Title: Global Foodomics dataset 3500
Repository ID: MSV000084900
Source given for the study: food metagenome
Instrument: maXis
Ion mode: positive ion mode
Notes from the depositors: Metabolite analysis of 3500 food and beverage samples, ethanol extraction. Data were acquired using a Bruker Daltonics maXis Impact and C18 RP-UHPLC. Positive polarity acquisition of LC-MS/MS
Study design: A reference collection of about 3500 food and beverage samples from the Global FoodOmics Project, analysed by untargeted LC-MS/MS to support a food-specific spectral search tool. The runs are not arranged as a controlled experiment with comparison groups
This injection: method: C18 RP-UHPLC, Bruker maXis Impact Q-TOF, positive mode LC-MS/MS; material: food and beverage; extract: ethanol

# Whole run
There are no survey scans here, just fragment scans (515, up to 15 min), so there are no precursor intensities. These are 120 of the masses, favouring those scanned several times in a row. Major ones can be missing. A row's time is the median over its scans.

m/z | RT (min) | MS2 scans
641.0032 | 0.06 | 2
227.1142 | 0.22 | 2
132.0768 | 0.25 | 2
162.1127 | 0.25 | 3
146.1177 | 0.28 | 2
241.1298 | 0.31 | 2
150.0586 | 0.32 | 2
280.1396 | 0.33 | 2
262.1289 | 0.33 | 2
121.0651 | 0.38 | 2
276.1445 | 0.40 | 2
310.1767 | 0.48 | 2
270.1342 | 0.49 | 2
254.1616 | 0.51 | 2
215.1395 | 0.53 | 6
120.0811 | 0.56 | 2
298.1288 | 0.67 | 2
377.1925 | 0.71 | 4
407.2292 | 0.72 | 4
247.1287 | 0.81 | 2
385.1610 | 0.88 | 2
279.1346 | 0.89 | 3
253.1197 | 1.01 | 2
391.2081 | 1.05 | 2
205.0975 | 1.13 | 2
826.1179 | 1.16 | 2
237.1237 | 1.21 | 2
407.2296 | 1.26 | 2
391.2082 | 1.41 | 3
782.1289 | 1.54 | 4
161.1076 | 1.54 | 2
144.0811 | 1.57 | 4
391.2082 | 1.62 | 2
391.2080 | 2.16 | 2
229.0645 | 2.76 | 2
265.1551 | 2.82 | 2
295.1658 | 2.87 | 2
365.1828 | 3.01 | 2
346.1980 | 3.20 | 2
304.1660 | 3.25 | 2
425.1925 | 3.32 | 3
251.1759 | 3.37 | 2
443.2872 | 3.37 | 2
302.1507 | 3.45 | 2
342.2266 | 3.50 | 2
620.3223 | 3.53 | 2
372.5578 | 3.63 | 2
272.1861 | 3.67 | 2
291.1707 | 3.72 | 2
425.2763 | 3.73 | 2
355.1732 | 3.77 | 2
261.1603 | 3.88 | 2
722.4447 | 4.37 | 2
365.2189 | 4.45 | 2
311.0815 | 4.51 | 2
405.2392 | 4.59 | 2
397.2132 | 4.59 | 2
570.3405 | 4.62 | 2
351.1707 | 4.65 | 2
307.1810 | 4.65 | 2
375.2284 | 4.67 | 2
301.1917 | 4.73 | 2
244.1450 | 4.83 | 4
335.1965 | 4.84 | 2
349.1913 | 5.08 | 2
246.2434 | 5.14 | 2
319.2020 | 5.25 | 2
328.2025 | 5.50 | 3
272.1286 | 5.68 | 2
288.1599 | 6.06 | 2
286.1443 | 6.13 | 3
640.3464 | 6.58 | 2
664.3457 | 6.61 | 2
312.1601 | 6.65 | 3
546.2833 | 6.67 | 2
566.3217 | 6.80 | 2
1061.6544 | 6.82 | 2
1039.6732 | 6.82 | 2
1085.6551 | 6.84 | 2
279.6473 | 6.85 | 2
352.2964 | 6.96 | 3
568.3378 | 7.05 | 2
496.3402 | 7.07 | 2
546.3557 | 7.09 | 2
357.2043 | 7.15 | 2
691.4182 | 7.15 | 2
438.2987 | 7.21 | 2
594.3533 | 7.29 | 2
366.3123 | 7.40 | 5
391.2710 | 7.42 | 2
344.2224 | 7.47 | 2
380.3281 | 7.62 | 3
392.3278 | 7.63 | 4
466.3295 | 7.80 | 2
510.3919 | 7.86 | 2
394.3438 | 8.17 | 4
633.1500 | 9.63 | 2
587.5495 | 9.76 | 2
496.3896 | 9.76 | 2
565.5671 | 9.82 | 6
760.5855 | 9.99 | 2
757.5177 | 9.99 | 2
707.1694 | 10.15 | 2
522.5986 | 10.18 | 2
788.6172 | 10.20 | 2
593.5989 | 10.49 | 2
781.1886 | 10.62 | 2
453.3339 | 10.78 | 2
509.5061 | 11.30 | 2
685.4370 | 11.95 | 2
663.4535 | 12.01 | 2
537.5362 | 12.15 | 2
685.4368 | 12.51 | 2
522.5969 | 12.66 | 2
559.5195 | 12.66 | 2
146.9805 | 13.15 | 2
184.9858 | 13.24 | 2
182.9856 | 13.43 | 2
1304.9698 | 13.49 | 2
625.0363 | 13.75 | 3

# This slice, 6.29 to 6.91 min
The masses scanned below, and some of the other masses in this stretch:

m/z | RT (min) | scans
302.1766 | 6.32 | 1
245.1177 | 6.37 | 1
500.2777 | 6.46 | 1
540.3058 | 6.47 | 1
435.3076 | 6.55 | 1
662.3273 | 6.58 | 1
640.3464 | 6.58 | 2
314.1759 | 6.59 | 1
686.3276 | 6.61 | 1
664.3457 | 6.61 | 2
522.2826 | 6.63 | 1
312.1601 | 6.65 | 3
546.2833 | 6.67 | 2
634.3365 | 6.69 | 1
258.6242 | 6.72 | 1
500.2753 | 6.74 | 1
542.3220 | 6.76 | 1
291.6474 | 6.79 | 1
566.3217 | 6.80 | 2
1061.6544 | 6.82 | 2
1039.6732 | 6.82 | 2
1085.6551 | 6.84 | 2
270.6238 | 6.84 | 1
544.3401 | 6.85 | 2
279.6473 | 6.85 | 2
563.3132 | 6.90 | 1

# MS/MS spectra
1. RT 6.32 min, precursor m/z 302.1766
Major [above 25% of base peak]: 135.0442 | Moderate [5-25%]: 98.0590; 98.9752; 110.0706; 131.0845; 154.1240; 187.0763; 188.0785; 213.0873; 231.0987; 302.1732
Tentative formulas, best first: C18H24NO3+, score 0.25.

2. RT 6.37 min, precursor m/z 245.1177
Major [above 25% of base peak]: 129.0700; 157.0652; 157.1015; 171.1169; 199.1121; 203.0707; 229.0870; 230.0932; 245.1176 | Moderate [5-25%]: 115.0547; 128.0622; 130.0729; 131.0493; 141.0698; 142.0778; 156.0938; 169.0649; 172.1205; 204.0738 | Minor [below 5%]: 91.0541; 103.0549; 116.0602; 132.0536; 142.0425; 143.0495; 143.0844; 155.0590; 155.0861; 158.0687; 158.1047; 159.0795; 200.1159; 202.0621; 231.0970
Composition C15H17O3+; not identified further. Confidence 1.00.
Annotated peaks:
245.1176 = C15H17O3+ (precursor)
229.0870 = C14H13O3+ (loss of CH4)
203.0707 = C12H11O3+ (loss of C3H6)
199.1121 = C14H15O+ (loss of CH2O2)
171.1169 = C13H15+ (loss of C2H2O3)
169.0649 = C12H9O+ (loss of C3H8O2)
157.1015 = C12H13+ (loss of C3H4O3)
157.0652 = C11H9O+ (loss of C4H8O2)
156.0938 = C12H12+•
143.0495 = C10H7O+ (loss of C5H10O2)
142.0778 = C11H10+•
141.0698 = C11H9+ (loss of C4H8O3)
131.0493 = C9H7O+ (loss of C6H10O2)
129.0700 = C10H9+ (loss of C5H8O3)
128.0622 = C10H8+•
115.0547 = C9H7+ (loss of C6H10O3)
103.0549 = C8H7+ (loss of C7H10O3)

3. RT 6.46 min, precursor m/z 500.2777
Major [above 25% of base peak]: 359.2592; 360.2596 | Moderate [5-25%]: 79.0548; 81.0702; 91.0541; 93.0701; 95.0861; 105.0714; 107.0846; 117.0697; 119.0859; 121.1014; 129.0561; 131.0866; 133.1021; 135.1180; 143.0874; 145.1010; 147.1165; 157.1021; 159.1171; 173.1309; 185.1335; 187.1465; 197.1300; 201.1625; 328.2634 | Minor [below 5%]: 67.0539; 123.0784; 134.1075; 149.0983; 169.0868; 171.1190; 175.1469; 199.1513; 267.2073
lysophosphatidylethanolamine; LPE 20:5; C25H42NO7P; [M+H]+.
Annotated peaks:
359.2592 = C23H35O3+ (loss of C2H8NO4P)
328.2634 = C22H34NO+ (loss of C3H9O6P)
197.1300 = C8H22O3P+
185.1335 = C14H17+
159.1171 = C12H15+
157.1021 = C12H13+
147.1165 = C11H15+
145.1010 = C11H13+
135.1180 = C10H15+
133.1021 = C10H13+
131.0866 = C10H11+
121.1014 = C9H13+
119.0859 = C9H11+
117.0697 = C9H9+
95.0861 = C7H11+
93.0701 = C7H9+
91.0541 = C7H7+
81.0702 = C6H9+
79.0548 = C6H7+
67.0539 = C5H7+

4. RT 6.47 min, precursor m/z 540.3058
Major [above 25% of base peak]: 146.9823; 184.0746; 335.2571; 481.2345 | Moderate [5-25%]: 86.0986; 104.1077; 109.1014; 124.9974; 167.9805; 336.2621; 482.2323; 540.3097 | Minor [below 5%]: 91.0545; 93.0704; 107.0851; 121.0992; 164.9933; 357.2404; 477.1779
Best ion formula, uncertain: C26H48NNaO7P+. Confidence 0.63.
Annotated peaks:
540.3097 = C26H48NNaO7P+ (precursor)
481.2345 = C23H39NaO7P+ (loss of C3H9N)
335.2571 = C19H36NaO3+
164.9933 = C2H7NaO5P+
146.9823 = C2H5NaO4P+
109.1014 = C8H13+
104.1077 = C5H14NO+

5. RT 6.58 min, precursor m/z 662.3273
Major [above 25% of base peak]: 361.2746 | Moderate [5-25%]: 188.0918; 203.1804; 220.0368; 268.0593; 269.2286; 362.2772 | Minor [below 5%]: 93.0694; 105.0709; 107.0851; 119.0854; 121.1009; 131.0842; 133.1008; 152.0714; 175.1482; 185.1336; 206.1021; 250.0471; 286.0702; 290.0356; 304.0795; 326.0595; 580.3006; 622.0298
Likely formula C29H54NO12P ([M+Na]+, ion C29H54NNaO12P+). Another ion of the same compound would help confirm this. Confidence 0.90.
Annotated peaks:
361.2746 = C23H37O3+
203.1804 = C15H23+
188.0918 = C8H14NO4+
152.0714 = C8H10NO2+

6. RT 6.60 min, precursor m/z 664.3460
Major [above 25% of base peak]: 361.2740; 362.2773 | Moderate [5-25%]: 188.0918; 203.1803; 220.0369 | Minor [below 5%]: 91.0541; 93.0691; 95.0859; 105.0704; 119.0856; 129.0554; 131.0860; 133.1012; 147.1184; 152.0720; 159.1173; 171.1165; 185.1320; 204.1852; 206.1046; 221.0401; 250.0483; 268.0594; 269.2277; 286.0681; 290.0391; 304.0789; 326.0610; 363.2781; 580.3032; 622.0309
Likely formula C31H54NO12P ([M+H]+, ion C31H55NO12P+). Confidence 0.87.
Annotated peaks:
361.2740 = C23H37O3+
286.0681 = C8H17NO8P+
220.0369 = C7H11NO5P+
203.1803 = C15H23+
188.0918 = C8H14NO4+
Chance of each structure for C31H54NO12P [M+H]+:
CCCCCC=CCC=CCC=CCC=CCCCC(=O)OC(CO)COP(=O)(O)OCCNCC1(O)OCC(O)C(O)C1O (in silico): 0.15
CCCCCC=CCC=CCC=CCC=CCCCC(=O)OCC(O)COP(=O)(O)OCCNCC1(O)OCC(O)C(O)C1O (in silico): 0.06
other: 0.79

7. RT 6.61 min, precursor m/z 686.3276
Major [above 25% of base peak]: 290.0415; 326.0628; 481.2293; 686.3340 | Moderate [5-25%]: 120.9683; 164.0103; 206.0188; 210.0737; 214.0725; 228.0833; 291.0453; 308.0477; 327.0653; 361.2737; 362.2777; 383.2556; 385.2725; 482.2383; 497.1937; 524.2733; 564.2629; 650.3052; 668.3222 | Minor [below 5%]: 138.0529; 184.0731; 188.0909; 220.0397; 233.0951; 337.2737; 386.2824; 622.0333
Comes out with scan 6, and the two masses fit one molecule, C31H54NO12P, as [M+H]+ there and [M+Na]+ here. That would make the ion C31H54NNaO12P+.
Annotated peaks:
686.3340 = C31H54NNaO12P+ (precursor)
497.1937 = C22H35NaO9P+ (loss of C9H19NO3)
386.2824 = C21H41NO3P+
361.2737 = C23H37O3+
337.2737 = C21H37O3+
326.0628 = C8H18NNaO9P+
290.0415 = C8H14NNaO7P+
210.0737 = C8H13NNaO4+
206.0188 = C4H10NNaO5P+
138.0529 = C5H9NNaO2+
120.9683 = C2H2O4P+

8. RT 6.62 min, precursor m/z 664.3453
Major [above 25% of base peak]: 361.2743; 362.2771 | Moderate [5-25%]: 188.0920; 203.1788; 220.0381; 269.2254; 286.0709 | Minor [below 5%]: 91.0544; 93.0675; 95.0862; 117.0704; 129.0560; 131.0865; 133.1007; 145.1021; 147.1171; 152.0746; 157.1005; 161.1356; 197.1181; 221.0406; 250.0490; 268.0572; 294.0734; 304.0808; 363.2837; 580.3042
Likely formula C31H54NO12P ([M+H]+, ion C31H55NO12P+). Confidence 0.87.
Annotated peaks:
580.3042 = C30H47NO8P+
361.2743 = C23H37O3+
286.0709 = C15H12NO5+
220.0381 = C7H11NO5P+
188.0920 = C8H14NO4+
Chance of each structure for C31H54NO12P [M+H]+:
CCCCCC=CCC=CCC=CCC=CCCCC(=O)OC(CO)COP(=O)(O)OCCNCC1(O)OCC(O)C(O)C1O (in silico): 0.15
CCCCCC=CCC=CCC=CCC=CCCCC(=O)OCC(O)COP(=O)(O)OCCNCC1(O)OCC(O)C(O)C1O (in silico): 0.06
other: 0.79

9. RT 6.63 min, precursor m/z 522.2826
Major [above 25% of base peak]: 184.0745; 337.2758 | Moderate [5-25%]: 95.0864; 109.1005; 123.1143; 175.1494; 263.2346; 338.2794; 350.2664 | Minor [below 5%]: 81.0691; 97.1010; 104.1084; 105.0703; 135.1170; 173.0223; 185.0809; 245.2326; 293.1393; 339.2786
Tentatively the lipid LPS 18:2 (C24H44NO9P, [M+H]+). Confidence 0.57.
Annotated peaks:
337.2758 = C21H37O3+ (loss of C3H8NO6P)
185.0809 = C9H13O4+
184.0745 = C5H15NO4P+
175.1494 = C13H19+
109.1005 = C8H13+
97.1010 = C7H13+
95.0864 = C7H11+

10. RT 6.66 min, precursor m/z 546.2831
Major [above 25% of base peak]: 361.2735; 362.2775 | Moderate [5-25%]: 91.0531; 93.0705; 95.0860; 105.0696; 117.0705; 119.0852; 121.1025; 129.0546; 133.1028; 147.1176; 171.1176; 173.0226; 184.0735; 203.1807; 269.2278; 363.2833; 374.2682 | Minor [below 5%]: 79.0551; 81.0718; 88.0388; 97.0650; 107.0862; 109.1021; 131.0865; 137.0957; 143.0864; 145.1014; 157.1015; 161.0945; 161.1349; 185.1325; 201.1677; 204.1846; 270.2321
Tentatively the lipid LPS 20:4 (C26H44NO9P, [M+H]+). Confidence 0.50.
Annotated peaks:
361.2735 = C23H37O3+ (loss of C3H8NO6P)
269.2278 = C20H29+
203.1807 = C15H23+
184.0735 = C5H15NO4P+
171.1176 = C13H15+
147.1176 = C11H15+
131.0865 = C10H11+
129.0546 = C6H9O3+
119.0852 = C9H11+
117.0705 = C9H9+
109.1021 = C8H13+
105.0696 = C8H9+
95.0860 = C7H11+
93.0705 = C7H9+

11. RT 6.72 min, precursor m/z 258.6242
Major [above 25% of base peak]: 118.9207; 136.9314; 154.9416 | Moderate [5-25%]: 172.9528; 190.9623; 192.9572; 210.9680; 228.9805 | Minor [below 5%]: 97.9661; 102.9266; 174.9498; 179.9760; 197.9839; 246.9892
Reads as inorganic or metal-containing ion. Confidence 0.80.

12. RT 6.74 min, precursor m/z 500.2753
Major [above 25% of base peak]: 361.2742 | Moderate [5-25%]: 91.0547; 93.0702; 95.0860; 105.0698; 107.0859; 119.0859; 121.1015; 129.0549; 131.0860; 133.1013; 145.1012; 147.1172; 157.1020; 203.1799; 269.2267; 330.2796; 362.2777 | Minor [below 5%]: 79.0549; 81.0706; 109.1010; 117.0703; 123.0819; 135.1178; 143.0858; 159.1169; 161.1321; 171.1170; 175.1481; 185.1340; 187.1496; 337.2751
Best ion formula, uncertain: C28H34N7O2+. This scan alone may not settle the call. Much of the strong signal is not assigned to this ion.

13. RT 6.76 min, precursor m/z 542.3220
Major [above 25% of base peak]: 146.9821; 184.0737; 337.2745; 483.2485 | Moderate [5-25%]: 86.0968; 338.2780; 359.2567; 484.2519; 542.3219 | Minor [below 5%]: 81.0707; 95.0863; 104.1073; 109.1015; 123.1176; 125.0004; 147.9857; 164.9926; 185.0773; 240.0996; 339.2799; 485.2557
Likely formula C26H50NO7P ([M+Na]+, ion C26H50NNaO7P+). Confidence 0.85.
Annotated peaks:
542.3219 = C26H50NNaO7P+ (precursor)
483.2485 = C23H41NaO7P+ (loss of C3H9N)
359.2567 = C21H36NaO3+ (loss of C5H14NO4P)
337.2745 = C21H37O3+
146.9821 = C2H5NaO4P+
104.1073 = C5H14NO+
86.0968 = C5H12N+

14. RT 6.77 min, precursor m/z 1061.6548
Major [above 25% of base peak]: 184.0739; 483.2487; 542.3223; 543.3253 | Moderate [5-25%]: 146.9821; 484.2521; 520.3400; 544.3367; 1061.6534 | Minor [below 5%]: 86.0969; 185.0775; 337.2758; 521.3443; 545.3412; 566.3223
Comes out with scan 13, and together they fit one molecule, C26H50NO7P, as [M+Na]+ there and [2M+Na]+ here. The ion is then C52H100N2NaO14P2+.

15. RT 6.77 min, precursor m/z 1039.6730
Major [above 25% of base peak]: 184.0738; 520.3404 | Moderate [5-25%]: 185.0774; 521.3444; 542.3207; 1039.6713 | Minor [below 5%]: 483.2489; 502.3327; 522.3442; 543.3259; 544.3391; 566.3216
Elutes with scan 13, and together they fit one molecule, C26H50NO7P, as [M+Na]+ there and [2M+H]+ here. That would make the ion C52H101N2O14P2+.
Annotated peaks:
1039.6713 = C52H101N2O14P2+ (precursor)
184.0738 = C5H15NO4P+

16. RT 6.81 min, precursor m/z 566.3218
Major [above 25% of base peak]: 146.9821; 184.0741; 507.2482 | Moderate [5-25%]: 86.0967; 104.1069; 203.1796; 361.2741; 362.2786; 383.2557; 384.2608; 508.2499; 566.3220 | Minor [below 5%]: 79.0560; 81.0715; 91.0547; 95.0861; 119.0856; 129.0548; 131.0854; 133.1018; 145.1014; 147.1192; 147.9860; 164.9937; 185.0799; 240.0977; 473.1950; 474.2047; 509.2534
Likely formula C28H50NO7P ([M+Na]+, ion C28H50NNaO7P+). Confidence 0.92.
Annotated peaks:
566.3220 = C28H50NNaO7P+ (precursor)
507.2482 = C25H41NaO7P+ (loss of C3H9N)
361.2741 = C23H37O3+
203.1796 = C15H23+
146.9821 = C2H5NaO4P+
129.0548 = C6H9O3+
119.0856 = C9H11+
104.1069 = C5H14NO+
86.0967 = C5H12N+

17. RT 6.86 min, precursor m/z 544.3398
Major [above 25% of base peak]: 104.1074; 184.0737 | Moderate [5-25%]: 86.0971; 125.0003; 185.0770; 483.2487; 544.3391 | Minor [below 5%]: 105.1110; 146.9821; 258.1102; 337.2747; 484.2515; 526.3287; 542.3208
Elutes with scan 16, and the two masses fit one molecule, C28H50NO7P, as [M+Na]+ there and [M+H]+ here. Likely the lipid LPC 20:4 (C28H50NO7P, [M+H]+). Confidence 0.73.
Annotated peaks:
544.3391 = C28H51NO7P+ (precursor)
526.3287 = C28H49NO6P+ (loss of H2O)
184.0737 = C5H15NO4P+
125.0003 = C2H6O4P+
104.1074 = C5H14NO+
86.0971 = C5H12N+

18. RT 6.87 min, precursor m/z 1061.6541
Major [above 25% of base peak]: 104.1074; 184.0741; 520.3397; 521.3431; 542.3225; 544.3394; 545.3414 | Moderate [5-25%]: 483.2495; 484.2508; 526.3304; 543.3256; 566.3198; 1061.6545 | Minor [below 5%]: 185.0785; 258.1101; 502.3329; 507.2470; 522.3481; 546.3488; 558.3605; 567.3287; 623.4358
Elutes with scan 13, and together they fit one molecule, C26H50NO7P, as [M+Na]+ there and [2M+Na]+ here. The ion is then C52H100N2NaO14P2+.

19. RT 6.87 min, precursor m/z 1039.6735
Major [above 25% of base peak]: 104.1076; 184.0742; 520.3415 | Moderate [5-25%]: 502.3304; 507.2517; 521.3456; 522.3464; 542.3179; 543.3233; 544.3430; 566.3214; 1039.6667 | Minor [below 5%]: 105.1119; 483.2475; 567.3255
Elutes with scan 13, and the two masses fit one molecule, C26H50NO7P, as [M+Na]+ there and [2M+H]+ here. The ion is then C52H101N2O14P2+.

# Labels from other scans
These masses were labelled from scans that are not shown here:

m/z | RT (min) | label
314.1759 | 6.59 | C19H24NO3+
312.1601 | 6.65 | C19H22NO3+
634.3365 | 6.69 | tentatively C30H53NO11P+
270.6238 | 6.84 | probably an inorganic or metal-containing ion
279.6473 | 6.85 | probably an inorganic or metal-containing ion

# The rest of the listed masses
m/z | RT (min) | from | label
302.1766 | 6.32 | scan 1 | unknown
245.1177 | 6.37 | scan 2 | C15H17O3+
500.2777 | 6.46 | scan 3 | LPE 20:5, C25H42NO7P [M+H]+
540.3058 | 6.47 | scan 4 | tentatively C26H48NNaO7P+
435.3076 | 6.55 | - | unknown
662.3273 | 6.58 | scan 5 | probably C29H54NO12P [M+Na]+
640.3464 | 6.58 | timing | probably [M+H]+ of the molecule that gives 662.3273 (C29H54NO12P)
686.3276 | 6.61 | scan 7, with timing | probably [M+Na]+ of the molecule that gives 664.3457 (C31H54NO12P)
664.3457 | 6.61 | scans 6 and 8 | probably C31H54NO12P [M+H]+
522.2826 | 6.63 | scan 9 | tentatively LPS 18:2, C24H44NO9P [M+H]+
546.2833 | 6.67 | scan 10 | tentatively LPS 20:4, C26H44NO9P [M+H]+
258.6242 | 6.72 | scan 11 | probably an inorganic or metal-containing ion
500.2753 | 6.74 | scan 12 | tentatively C28H34N7O2+ (the spectrum may be mixed)
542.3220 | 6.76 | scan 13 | probably C26H50NO7P [M+Na]+
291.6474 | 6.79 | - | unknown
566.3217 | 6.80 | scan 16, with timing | probably [M+Na]+ of the molecule that gives 544.3401 (likely LPC 20:4)
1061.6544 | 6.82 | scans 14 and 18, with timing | probably [2M+Na]+ of the molecule that gives 542.3220 (C26H50NO7P)
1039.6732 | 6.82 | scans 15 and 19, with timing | probably [2M+H]+ of the molecule that gives 542.3220 (C26H50NO7P)
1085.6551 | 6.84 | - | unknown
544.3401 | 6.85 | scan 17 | likely LPC 20:4, C28H50NO7P [M+H]+
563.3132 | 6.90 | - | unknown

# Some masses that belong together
- At 6.58 min, 2 masses probably come from one molecule, C29H54NO12P: 662.3273 [M+Na]+ and 640.3464 [M+H]+.
- At 6.61 min, 2 masses probably come from one molecule, C31H54NO12P: 664.3457 [M+H]+ and 686.3276 [M+Na]+.
- At 6.76 min, 3 masses probably come from one molecule, C26H50NO7P: 542.3220 [M+Na]+, 1039.6732 [2M+H]+ and 1061.6544 [2M+Na]+.
- At 6.85 min, 2 masses probably come from one molecule, likely LPC 20:4 (C28H50NO7P): 544.3401 [M+H]+ and 566.3217 [M+Na]+.